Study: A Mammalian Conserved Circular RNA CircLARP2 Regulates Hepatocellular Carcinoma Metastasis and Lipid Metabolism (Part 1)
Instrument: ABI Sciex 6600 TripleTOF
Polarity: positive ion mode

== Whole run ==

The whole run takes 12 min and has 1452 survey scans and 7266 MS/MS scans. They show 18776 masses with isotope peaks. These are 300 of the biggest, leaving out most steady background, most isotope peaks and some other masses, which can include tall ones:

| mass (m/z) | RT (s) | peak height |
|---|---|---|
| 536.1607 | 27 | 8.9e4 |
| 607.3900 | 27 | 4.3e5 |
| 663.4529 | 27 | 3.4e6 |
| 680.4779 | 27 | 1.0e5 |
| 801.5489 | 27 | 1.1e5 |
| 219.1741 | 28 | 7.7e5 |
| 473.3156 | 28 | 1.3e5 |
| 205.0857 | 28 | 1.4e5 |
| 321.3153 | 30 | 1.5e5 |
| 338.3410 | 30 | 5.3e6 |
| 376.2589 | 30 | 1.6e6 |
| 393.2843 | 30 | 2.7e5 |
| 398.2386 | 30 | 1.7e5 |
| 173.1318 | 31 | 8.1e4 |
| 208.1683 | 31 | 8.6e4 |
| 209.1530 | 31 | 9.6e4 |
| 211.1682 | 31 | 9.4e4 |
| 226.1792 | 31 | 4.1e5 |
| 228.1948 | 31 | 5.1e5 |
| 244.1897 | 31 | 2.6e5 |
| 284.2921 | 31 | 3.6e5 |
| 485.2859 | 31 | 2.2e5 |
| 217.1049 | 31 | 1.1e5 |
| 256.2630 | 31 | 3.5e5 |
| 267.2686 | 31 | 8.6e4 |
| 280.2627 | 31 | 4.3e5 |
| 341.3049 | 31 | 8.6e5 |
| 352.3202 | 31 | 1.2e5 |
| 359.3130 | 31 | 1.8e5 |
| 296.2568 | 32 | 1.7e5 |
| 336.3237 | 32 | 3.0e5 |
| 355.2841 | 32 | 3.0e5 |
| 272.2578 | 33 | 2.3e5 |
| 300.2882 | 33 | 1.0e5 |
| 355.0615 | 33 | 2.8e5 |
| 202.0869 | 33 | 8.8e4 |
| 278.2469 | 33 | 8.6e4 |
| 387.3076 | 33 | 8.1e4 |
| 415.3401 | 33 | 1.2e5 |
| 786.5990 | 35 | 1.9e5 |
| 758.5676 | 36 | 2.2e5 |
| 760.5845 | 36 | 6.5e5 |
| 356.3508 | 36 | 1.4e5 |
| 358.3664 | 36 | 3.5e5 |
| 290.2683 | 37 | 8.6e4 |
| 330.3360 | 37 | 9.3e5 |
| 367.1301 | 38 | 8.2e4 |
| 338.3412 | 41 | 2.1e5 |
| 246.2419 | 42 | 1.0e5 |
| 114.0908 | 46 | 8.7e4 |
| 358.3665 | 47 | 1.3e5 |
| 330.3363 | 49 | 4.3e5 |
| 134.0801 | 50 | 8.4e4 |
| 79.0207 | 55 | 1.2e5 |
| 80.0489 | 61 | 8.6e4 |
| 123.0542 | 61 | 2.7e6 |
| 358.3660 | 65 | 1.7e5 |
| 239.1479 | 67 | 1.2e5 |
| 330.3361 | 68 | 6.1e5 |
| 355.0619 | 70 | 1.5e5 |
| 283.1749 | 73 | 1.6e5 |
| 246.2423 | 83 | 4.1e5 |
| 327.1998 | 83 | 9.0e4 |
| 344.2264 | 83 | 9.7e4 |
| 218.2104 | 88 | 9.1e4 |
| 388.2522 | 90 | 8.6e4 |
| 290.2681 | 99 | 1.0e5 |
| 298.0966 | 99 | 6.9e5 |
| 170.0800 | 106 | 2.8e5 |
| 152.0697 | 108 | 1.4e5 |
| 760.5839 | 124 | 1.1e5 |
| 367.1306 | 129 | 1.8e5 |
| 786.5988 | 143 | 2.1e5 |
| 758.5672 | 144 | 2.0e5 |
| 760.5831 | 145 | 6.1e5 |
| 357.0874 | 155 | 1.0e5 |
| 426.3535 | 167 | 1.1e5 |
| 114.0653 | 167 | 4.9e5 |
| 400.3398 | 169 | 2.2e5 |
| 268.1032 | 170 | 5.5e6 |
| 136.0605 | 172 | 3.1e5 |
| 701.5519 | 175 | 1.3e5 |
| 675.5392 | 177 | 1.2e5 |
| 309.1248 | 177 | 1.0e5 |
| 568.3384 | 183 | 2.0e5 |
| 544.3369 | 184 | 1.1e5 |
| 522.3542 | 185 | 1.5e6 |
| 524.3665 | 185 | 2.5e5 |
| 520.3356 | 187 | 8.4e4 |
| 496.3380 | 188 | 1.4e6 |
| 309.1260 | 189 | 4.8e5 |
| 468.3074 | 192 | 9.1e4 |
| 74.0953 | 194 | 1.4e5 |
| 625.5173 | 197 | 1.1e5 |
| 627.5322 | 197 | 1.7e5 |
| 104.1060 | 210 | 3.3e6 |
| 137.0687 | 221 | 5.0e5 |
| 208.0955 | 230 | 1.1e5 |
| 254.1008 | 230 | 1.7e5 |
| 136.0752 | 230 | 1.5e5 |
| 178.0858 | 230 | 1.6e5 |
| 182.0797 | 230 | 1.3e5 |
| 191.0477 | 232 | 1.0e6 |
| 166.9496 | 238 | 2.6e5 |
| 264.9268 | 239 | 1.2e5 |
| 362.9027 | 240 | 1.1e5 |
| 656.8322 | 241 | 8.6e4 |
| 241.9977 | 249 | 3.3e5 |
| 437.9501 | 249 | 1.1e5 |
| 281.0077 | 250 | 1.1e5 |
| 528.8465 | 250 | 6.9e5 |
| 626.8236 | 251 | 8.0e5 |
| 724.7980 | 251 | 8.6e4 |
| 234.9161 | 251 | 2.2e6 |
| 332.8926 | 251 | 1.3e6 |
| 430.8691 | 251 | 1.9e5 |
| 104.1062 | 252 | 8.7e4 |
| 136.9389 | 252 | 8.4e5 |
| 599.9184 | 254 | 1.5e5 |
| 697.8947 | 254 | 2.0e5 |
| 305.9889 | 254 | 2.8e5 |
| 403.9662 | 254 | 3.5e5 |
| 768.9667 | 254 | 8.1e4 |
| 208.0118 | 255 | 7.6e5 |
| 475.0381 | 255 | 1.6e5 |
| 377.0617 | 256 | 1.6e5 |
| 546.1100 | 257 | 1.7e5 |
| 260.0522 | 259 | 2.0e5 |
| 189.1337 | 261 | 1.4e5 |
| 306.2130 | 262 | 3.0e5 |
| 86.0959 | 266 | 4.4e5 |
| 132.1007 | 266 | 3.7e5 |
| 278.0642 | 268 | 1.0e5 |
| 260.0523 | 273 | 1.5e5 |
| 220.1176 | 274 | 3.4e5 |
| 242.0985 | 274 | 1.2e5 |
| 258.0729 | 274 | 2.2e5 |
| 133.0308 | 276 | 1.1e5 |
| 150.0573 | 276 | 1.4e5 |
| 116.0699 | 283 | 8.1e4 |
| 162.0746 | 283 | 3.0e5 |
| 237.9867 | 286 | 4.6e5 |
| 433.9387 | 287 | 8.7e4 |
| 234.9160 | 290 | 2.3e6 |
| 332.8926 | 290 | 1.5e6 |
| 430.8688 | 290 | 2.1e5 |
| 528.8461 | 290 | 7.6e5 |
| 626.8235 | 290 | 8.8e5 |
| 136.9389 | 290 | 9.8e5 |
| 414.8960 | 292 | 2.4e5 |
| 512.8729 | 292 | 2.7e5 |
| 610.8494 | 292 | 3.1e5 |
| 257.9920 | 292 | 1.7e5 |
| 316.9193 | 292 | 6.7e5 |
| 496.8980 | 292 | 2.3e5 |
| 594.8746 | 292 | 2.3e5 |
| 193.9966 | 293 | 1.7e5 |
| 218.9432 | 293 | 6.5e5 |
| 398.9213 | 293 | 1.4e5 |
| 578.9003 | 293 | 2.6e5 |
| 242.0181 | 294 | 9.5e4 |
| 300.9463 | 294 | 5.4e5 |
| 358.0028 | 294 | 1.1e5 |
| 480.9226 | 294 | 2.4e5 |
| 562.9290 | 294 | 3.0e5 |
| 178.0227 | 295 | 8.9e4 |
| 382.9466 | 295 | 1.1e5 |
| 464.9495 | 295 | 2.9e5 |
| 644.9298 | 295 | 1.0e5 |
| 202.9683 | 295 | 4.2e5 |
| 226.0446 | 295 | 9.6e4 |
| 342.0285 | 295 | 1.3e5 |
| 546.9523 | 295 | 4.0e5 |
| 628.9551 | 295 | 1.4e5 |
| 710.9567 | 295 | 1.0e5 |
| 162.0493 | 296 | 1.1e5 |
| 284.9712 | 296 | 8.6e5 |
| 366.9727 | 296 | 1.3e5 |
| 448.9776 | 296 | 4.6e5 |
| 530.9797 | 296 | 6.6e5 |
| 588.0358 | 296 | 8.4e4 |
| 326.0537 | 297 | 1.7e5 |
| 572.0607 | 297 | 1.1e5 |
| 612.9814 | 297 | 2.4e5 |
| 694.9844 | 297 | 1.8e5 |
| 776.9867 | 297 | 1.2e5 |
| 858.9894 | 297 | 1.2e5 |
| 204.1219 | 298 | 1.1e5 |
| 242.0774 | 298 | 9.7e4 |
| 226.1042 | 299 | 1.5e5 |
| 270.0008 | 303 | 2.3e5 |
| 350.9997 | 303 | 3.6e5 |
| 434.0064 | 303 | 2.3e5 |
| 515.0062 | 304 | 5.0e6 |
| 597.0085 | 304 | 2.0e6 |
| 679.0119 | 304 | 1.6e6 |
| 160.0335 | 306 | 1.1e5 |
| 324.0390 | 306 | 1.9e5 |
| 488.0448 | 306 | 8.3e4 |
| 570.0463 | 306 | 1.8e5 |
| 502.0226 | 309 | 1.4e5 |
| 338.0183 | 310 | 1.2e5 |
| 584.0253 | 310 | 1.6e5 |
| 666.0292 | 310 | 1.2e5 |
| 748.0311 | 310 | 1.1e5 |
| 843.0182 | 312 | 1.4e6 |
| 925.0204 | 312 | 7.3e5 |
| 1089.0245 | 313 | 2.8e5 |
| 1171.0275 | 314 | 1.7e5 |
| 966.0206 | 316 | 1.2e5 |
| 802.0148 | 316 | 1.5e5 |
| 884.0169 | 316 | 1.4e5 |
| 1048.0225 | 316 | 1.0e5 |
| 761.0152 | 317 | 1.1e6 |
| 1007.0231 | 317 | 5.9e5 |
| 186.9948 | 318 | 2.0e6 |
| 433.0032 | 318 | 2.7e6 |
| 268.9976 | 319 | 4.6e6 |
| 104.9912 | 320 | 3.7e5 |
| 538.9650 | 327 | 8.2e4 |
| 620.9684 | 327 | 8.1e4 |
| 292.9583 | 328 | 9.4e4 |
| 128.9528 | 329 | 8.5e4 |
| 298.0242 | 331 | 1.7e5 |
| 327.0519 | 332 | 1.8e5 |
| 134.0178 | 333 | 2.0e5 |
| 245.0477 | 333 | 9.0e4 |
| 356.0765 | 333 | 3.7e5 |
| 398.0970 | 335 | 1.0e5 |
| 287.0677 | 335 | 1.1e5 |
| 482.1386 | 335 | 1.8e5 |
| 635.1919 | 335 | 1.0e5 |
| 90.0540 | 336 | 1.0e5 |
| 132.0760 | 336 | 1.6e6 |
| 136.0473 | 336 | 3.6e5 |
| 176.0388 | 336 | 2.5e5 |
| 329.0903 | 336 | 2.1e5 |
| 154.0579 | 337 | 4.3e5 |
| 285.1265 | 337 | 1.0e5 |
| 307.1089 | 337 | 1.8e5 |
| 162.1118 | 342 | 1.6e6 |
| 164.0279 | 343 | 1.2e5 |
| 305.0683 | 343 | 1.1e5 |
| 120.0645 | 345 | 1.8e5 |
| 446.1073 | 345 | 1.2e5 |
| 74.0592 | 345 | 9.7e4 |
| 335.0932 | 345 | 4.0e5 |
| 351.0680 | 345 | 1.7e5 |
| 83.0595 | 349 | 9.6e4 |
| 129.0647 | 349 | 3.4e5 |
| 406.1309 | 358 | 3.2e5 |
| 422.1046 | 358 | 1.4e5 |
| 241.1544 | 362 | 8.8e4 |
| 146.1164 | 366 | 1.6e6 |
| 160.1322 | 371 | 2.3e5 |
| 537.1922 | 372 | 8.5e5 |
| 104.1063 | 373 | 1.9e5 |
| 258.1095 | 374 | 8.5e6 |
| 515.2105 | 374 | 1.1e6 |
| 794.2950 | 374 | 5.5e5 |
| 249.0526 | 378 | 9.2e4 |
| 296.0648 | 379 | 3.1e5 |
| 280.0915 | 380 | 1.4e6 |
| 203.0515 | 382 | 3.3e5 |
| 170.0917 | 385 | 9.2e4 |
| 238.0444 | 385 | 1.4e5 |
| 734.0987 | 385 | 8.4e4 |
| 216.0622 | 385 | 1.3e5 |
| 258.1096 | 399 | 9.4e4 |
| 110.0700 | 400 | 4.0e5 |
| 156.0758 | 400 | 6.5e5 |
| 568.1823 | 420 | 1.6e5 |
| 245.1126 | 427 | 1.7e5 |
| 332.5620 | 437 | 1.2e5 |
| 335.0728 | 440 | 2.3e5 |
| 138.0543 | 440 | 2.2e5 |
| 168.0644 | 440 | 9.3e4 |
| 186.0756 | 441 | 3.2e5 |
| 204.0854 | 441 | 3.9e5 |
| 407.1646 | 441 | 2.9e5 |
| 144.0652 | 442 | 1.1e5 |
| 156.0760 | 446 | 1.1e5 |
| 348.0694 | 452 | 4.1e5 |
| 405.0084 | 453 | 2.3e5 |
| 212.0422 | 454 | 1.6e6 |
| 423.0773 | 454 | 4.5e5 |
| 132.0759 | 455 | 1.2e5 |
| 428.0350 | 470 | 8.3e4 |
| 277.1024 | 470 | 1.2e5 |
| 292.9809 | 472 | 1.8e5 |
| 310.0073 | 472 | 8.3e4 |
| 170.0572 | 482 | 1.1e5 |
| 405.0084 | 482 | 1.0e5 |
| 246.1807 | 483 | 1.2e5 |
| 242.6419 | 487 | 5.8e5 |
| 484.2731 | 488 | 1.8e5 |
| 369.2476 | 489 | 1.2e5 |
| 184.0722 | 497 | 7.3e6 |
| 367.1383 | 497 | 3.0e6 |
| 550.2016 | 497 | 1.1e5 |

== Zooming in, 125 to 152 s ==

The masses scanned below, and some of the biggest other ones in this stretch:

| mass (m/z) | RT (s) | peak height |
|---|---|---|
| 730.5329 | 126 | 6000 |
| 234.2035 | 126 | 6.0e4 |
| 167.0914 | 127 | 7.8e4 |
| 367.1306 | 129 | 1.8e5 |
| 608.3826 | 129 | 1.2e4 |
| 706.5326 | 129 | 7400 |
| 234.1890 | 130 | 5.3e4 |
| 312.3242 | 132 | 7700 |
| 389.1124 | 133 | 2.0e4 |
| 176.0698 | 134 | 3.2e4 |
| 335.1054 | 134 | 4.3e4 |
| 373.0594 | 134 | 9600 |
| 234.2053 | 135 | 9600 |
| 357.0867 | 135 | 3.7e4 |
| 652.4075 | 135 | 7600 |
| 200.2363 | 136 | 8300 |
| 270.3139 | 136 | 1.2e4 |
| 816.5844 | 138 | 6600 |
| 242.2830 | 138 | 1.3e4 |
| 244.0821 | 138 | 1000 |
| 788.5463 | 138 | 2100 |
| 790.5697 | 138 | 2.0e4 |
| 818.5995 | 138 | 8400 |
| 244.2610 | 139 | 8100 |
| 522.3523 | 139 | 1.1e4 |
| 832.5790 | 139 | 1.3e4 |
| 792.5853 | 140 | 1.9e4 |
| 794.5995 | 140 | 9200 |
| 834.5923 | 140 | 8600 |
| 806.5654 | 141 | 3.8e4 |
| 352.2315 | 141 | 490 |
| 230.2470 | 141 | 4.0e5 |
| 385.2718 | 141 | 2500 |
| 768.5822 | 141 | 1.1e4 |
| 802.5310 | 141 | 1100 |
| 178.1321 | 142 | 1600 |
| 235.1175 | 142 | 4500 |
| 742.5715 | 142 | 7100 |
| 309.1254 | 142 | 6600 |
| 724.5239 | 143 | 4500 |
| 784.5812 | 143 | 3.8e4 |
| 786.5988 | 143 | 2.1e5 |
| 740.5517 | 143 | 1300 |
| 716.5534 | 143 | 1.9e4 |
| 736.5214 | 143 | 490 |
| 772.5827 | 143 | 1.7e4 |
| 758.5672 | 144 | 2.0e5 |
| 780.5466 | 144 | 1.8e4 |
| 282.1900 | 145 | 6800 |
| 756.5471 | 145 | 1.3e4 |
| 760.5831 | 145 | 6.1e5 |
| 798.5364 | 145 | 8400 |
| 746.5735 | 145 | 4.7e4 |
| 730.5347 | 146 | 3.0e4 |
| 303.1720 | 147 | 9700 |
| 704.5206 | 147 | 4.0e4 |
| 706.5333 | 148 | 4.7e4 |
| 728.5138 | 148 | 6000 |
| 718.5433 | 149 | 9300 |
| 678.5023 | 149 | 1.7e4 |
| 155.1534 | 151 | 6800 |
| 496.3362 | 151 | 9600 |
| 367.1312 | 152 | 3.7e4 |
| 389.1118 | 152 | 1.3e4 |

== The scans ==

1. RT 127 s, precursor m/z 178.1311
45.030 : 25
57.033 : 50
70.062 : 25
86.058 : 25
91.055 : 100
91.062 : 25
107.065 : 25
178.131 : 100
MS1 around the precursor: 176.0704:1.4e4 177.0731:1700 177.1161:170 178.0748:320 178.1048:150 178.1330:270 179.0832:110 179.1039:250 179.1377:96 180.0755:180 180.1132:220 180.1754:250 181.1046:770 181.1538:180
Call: Not annotated. The spectrum may be mixed.

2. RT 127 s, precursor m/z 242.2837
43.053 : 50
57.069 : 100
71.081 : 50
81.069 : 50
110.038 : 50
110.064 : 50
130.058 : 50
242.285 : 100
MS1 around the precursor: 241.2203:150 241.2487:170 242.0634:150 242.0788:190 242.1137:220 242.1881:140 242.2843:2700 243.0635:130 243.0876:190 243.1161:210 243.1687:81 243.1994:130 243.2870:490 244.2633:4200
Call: Composition C16H36N+; not identified further.

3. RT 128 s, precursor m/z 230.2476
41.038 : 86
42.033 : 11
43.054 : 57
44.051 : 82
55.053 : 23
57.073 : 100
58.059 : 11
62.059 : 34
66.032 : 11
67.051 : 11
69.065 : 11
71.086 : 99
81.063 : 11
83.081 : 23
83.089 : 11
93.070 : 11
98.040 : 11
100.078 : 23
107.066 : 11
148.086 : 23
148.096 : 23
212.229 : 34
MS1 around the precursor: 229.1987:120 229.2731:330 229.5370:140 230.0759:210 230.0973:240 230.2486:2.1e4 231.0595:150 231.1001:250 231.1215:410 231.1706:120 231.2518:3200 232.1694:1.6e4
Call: Fragments with one fitting formula: 71.086 C5H11+, 62.059 C2H8NO+, 43.054 C3H7+.

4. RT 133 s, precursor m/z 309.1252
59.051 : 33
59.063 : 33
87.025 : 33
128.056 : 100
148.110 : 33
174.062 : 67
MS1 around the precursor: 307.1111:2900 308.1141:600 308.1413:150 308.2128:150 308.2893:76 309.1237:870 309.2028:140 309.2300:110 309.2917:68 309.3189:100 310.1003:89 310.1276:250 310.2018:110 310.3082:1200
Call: Best ion formula, uncertain: C15H21N2O3S+. Much of the strong signal is not assigned to this ion.

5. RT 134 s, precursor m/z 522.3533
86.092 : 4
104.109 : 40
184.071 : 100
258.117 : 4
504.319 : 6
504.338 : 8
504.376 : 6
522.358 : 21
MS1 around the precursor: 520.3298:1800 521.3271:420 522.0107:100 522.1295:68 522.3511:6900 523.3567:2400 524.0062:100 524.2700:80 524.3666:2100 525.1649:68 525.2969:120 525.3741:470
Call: Composition C26H53NO7P+; not identified further. A better scan would help confirm this.

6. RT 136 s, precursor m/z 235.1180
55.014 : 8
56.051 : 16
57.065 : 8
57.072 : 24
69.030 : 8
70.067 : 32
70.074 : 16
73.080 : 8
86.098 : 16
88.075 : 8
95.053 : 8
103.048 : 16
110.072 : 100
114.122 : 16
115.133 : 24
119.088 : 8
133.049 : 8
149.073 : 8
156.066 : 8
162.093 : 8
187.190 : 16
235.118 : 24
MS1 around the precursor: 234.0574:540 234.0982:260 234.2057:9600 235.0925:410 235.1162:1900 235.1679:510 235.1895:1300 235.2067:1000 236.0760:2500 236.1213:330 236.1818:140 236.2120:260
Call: Tentatively Cyclo(his-pro), O=C1C(Cc2cnc[nH]2)N=C(O)C2CCCN12 (C11H14N4O2, [M+H]+). Much of the strong signal is not assigned to this ion. The spectrum may be mixed.

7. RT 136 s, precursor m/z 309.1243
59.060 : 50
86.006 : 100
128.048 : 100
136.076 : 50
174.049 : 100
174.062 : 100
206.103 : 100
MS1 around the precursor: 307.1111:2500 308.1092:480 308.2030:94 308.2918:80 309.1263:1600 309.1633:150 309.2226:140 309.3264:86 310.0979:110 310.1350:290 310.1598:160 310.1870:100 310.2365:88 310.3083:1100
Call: Tentatively benzylpenilloic acid, CC1(C)SC(CNC(=O)Cc2ccccc2)NC1C(=O)O (C15H20N2O3S, [M+H]+). A better scan would help confirm this.
Assigned peaks:
- 59.060 = C2H7N2+
- 86.006 = C3H4NS+
- 136.076 = C8H10NO+ loss of C7H11NO2S
Ranked candidates for C15H20N2O3S [M+H]+:
- benzylpenilloic acid, CC1(C)SC(CNC(=O)Cc2ccccc2)NC1C(=O)O 0.62
- other 0.38

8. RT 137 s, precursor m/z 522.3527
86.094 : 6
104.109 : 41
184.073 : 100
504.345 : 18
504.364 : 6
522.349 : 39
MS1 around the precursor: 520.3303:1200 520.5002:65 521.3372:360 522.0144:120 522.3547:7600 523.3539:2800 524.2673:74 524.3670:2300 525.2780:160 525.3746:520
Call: Composition C26H53NO7P+; not identified further. Likely class: Glycerophospholipids.
Assigned peaks:
- 184.073 = C5H15NO4P+
- 504.345 = C26H51NO6P+ loss of H2O

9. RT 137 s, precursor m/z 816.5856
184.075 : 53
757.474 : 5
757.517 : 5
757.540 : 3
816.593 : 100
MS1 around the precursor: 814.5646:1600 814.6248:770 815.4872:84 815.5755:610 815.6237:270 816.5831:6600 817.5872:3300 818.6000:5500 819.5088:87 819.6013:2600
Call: Composition C46H84NNaO7P+; not identified further. Likely class: Glycerophospholipids. This ion alone may not settle the call.
Assigned peaks:
- 757.517 = C43H75NaO7P+ loss of C3H9N
- 816.593 = C46H84NNaO7P+ (precursor)

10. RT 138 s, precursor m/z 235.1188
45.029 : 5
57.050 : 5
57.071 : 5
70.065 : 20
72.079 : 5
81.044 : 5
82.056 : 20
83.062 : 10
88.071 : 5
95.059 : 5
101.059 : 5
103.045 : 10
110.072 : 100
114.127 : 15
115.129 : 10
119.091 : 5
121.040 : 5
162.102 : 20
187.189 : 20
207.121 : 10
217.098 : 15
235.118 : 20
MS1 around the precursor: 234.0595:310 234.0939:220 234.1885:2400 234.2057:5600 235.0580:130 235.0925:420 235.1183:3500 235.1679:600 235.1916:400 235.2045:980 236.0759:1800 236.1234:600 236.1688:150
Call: Tentatively Cyclo(his-pro), O=C1C(Cc2cnc[nH]2)N=C(O)C2CCCN12 (C11H14N4O2, [M+H]+). Likely class: Carboxylic acids and derivatives.
Assigned peaks:
- 57.071 = C4H9+ loss of C7H6N4O2
- 70.065 = C4H8N+ loss of C7H7N3O2
- 81.044 = C4H5N2+ loss of C7H10N2O2
- 95.059 = C5H7N2+ loss of C6H8N2O2
- 101.059 = C5H9O2+ loss of C6H6N4
- 110.072 = C5H8N3+ loss of C6H7NO2
- 121.040 = C6H5N2O+ loss of C5H10N2O
- 162.102 = C9H12N3+ loss of C2H3NO2
- 235.118 = C11H15N4O2+ (precursor)
Ranked candidates for C11H14N4O2 [M+H]+:
- Cyclo(his-pro), O=C1C(Cc2cnc[nH]2)N=C(O)C2CCCN12 0.56
- other 0.44

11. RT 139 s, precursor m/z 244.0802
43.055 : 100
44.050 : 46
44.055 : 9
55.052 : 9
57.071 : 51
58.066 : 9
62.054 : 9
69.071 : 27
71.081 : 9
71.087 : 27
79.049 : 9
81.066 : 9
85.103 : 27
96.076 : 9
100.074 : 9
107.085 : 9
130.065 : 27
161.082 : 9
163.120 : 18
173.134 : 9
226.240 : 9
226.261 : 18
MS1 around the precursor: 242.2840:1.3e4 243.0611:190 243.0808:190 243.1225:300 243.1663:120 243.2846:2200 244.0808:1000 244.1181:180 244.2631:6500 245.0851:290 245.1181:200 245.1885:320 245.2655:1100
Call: Fragments with one fitting formula: 130.065 C9H8N+, 69.071 C5H9+, 58.066 C3H8N+, 57.071 C4H9+, 44.050 C2H6N+, 43.055 C3H7+. Commonly read as 130.065 (indole methylene), though other structures fit. The spectrum may be mixed.

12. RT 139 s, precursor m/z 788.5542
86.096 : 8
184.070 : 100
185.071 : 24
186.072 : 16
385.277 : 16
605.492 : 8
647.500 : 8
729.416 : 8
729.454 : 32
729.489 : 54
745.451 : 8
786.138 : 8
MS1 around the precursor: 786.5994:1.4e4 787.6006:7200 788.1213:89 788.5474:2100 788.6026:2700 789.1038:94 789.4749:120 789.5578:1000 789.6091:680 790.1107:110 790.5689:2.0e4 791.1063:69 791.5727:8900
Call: Composition C44H80NNaO7P+; not identified further. Likely class: Glycerophospholipids. This ion alone may not settle the call.
Assigned peaks:
- 86.096 = C5H12N+
- 729.489 = C41H71NaO7P+ loss of C3H9N

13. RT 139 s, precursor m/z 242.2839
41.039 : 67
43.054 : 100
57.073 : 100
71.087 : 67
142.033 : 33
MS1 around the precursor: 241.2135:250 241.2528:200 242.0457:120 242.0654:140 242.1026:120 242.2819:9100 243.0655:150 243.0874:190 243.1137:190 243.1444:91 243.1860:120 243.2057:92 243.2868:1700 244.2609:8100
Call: Composition C16H36N+; not identified further. Much of the strong signal is not assigned to this ion.

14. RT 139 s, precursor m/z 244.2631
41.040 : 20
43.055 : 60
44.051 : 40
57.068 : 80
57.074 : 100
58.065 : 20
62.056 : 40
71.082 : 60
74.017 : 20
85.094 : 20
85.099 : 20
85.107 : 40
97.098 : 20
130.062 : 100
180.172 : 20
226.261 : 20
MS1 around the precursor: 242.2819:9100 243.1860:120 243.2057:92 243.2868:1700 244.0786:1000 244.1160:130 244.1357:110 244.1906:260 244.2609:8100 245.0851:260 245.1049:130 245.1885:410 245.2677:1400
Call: Fragments with one fitting formula: 58.065 C3H8N+, 43.055 C3H7+, 41.040 C3H5+.

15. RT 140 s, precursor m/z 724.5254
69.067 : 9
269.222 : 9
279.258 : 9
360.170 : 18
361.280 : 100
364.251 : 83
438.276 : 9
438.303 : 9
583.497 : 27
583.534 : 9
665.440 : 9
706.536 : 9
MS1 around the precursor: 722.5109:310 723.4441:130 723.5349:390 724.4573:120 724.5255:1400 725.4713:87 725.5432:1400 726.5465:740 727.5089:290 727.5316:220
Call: Best ion formula, uncertain: C41H75NO7P+. Likely class: Glycerophospholipids.
Assigned peaks:
- 364.251 = C21H34NO4+
- 438.276 = C24H41NO4P+

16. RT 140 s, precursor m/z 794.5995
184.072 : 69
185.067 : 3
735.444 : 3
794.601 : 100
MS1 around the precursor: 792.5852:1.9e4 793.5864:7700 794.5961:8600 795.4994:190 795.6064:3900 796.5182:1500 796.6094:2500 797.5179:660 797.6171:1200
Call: Likely formula C46H84NO7P ([M+H]+, ion C46H85NO7P+). Likely class: Glycerophospholipids.
Assigned peaks:
- 184.072 = C5H15NO4P+
- 794.601 = C46H85NO7P+ (precursor)

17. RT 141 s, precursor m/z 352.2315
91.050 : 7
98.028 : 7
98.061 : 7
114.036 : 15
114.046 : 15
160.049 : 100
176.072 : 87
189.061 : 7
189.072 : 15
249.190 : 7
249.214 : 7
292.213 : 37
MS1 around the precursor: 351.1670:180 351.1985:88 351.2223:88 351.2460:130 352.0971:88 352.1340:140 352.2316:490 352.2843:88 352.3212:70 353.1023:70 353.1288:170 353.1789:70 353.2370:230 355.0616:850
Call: Mass differences fit C2H4O2 to 292.213. Fragments with one fitting formula: 98.061 C5H8NO+.

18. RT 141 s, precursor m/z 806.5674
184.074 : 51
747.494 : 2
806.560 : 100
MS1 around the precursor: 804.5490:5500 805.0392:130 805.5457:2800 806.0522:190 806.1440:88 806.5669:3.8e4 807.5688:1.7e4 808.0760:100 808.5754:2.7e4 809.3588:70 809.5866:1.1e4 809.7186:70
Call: Best ion formula, uncertain: C44H82NNaO8P+. Likely class: Glycerophospholipids. This ion alone may not settle the call.
Assigned peaks:
- 747.494 = C41H73NaO8P+ loss of C3H9N
- 806.560 = C44H82NNaO8P+ (precursor)

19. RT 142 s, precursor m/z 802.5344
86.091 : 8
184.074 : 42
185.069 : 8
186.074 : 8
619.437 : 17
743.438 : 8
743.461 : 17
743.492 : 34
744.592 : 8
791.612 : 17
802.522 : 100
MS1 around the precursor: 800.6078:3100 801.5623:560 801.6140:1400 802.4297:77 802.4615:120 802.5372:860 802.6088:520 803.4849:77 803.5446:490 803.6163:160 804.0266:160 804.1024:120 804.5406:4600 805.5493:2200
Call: Best ion formula, uncertain: C44H78NNaO8P+. This ion alone may not settle the call.
Assigned peaks:
- 186.074 = C6H13NNaO4+
- 743.461 = C41H69NaO8P+ loss of C3H9N
- 743.492 = C42H73NaO7P+ loss of C2H5NO

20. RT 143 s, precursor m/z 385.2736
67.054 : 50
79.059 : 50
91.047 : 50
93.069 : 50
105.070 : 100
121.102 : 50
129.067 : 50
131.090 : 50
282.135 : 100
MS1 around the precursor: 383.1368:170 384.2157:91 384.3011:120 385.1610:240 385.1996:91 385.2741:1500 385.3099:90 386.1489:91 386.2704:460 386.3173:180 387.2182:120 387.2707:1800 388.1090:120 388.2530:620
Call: Composition C25H37O3+; not identified further. A better scan would help confirm this. Much of the strong signal is not assigned to this ion.

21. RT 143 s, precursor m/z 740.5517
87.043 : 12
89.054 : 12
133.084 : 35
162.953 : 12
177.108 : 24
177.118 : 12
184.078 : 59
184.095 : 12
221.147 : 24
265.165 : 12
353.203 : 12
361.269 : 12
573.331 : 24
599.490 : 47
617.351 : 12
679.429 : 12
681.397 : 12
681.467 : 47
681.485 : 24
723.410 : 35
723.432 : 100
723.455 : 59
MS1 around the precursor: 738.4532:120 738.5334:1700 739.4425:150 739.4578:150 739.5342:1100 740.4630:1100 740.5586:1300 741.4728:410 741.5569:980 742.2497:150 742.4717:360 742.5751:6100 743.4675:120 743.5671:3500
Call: Best ion formula, uncertain: C40H80NNaO7P+. This ion alone may not settle the call.

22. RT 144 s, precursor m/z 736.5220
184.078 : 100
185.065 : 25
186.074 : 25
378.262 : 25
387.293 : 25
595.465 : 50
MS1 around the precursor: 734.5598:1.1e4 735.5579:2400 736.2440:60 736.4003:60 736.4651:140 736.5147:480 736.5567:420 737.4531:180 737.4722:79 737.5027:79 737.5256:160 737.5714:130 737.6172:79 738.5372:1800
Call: Best ion formula, uncertain: C42H75NO7P+. The spectrum may be mixed.

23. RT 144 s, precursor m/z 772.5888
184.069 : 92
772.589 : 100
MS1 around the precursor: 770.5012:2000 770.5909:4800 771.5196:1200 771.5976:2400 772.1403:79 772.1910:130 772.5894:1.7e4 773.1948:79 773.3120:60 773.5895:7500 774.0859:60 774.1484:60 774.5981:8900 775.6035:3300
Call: Composition C43H83NO8P+; not identified further. A better scan would help confirm this.

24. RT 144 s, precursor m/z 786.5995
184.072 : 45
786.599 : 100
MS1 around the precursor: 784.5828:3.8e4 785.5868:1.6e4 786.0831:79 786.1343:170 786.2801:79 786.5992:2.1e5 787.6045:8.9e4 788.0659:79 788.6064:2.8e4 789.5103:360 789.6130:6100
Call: Composition C44H85NO8P+; not identified further. Likely class: Glycerophospholipids.
Assigned peaks:
- 184.072 = C5H15NO4P+
- 786.599 = C44H85NO8P+ (precursor)

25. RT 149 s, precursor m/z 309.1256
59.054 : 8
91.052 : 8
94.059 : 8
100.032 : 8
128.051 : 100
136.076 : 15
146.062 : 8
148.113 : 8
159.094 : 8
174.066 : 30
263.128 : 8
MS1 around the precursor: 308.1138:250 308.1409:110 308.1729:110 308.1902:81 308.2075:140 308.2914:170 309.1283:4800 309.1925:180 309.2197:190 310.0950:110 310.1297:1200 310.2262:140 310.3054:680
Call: [M+H]+ of C15H20N2O3S, probably benzylpenilloic acid, CC1(C)SC(CNC(=O)Cc2ccccc2)NC1C(=O)O. Likely class: Carboxylic acids and derivatives. A better scan would help confirm this.
Assigned peaks:
- 128.051 = C9H6N+ loss of C6H15NO3S
- 136.076 = C8H10NO+ (*NC(=O)Cc1ccccc1)
- 148.113 = C10H14N+ loss of C5H7NO3S
- 159.094 = C7H15N2S+ loss of C8H6O3
Ranked candidates for C15H20N2O3S [M+H]+:
- benzylpenilloic acid, CC1(C)SC(CNC(=O)Cc2ccccc2)NC1C(=O)O 0.74
- other 0.26

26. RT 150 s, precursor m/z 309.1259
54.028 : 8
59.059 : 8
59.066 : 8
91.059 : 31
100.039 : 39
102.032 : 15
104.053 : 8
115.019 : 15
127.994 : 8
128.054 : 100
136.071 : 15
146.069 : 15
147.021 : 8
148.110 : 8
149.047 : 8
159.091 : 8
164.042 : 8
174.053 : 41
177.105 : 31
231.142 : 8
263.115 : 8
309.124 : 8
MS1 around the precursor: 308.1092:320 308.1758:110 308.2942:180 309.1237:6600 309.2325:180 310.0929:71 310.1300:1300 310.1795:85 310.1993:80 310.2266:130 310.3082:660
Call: [M+H]+ of C15H20N2O3S, probably benzylpenilloic acid, CC1(C)SC(CNC(=O)Cc2ccccc2)NC1C(=O)O. Likely class: Carboxylic acids and derivatives. A better scan would help confirm this.
Assigned peaks:
- 59.059 = C2H7N2+
- 100.039 = C4H6NO2+
- 104.053 = C4H10NS+
- 128.054 = C6H10NS+ loss of C9H11NO3
- 147.021 = C4H7N2O2S+ loss of C11H14O
- 159.091 = C10H11N2+ loss of C5H10O3S
- 177.105 = C7H17N2OS+ loss of C8H4O2
- 309.124 = C15H21N2O3S+ (precursor)
Ranked candidates for C15H20N2O3S [M+H]+:
- benzylpenilloic acid, CC1(C)SC(CNC(=O)Cc2ccccc2)NC1C(=O)O 0.74
- other 0.26

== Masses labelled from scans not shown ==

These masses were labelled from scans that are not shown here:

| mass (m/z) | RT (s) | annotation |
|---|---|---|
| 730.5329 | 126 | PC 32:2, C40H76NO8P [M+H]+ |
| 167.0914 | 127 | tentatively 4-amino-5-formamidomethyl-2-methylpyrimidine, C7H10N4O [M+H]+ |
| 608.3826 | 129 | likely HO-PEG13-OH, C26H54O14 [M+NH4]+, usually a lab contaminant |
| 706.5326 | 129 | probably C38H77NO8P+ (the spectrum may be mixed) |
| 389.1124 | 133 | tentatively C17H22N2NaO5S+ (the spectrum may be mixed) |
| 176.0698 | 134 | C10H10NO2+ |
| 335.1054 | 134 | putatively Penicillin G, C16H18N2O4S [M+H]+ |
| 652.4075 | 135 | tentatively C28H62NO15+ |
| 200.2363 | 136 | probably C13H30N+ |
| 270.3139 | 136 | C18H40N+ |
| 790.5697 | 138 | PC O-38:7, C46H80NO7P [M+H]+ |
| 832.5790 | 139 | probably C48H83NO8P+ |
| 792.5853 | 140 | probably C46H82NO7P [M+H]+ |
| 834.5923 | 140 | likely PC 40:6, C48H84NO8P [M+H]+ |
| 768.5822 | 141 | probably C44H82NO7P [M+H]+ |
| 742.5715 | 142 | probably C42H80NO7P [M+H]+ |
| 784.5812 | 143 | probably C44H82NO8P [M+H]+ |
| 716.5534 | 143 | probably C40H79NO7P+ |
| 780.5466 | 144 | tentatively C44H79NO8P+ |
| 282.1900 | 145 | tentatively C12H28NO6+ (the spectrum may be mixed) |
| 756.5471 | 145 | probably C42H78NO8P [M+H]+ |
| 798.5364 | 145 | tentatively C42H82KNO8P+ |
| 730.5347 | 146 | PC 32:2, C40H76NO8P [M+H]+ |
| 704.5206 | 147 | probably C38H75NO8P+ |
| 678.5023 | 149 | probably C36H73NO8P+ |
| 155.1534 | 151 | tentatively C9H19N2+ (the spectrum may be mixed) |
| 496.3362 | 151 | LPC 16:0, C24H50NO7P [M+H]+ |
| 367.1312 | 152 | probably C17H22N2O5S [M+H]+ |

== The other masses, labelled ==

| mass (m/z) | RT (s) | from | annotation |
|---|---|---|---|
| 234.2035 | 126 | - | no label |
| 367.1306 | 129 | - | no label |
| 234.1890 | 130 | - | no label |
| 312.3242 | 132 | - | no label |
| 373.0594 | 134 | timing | probably [M+K]+ of the molecule that gives 335.1054 (putatively Penicillin G) |
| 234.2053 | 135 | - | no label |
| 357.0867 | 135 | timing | probably [M+Na]+ of the molecule that gives 335.1054 (putatively Penicillin G) |
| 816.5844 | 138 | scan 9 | probably C46H84NNaO7P+ |
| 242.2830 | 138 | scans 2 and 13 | probably C16H36N+ |
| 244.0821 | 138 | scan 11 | no label |
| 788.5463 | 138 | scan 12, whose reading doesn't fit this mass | no label |
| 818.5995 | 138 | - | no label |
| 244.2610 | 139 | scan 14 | no label |
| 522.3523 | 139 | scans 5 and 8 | probably C26H53NO7P+ |
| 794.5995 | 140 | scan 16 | probably C46H84NO7P [M+H]+ |
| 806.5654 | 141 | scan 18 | tentatively C44H82NNaO8P+ |
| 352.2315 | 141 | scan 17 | no label |
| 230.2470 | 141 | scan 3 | no label |
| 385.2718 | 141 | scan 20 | probably C25H37O3+ (the spectrum may be mixed) |
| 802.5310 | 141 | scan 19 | tentatively C44H78NNaO8P+ |
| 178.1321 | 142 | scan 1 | no label |
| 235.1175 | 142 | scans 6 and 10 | tentatively Cyclo(his-pro), C11H14N4O2 [M+H]+ (the spectrum may be mixed) |
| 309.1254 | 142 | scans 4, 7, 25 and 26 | likely benzylpenilloic acid, C15H20N2O3S [M+H]+ |
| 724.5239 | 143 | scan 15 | tentatively C41H75NO7P+ |
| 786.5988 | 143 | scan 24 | C44H85NO8P+ |
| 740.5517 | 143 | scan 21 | tentatively C40H80NNaO7P+ |
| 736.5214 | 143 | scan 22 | tentatively C42H75NO7P+ (the spectrum may be mixed) |
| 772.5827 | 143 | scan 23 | probably C43H83NO8P+ |
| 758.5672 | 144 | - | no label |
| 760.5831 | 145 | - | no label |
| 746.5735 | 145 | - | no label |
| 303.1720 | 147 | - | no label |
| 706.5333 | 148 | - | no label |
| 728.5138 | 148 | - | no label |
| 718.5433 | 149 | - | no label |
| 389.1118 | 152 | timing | probably [M+Na]+ of the molecule that gives 367.1312 (C17H22N2O5S) |

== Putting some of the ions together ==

- At 134 s, 3 masses probably come from one molecule, putatively Penicillin G (C16H18N2O4S): 335.1054 [M+H]+, 357.0867 [M+Na]+ and 373.0594 [M+K]+.
- At 152 s, 2 masses probably come from one molecule, C17H22N2O5S: 367.1312 [M+H]+ and 389.1118 [M+Na]+.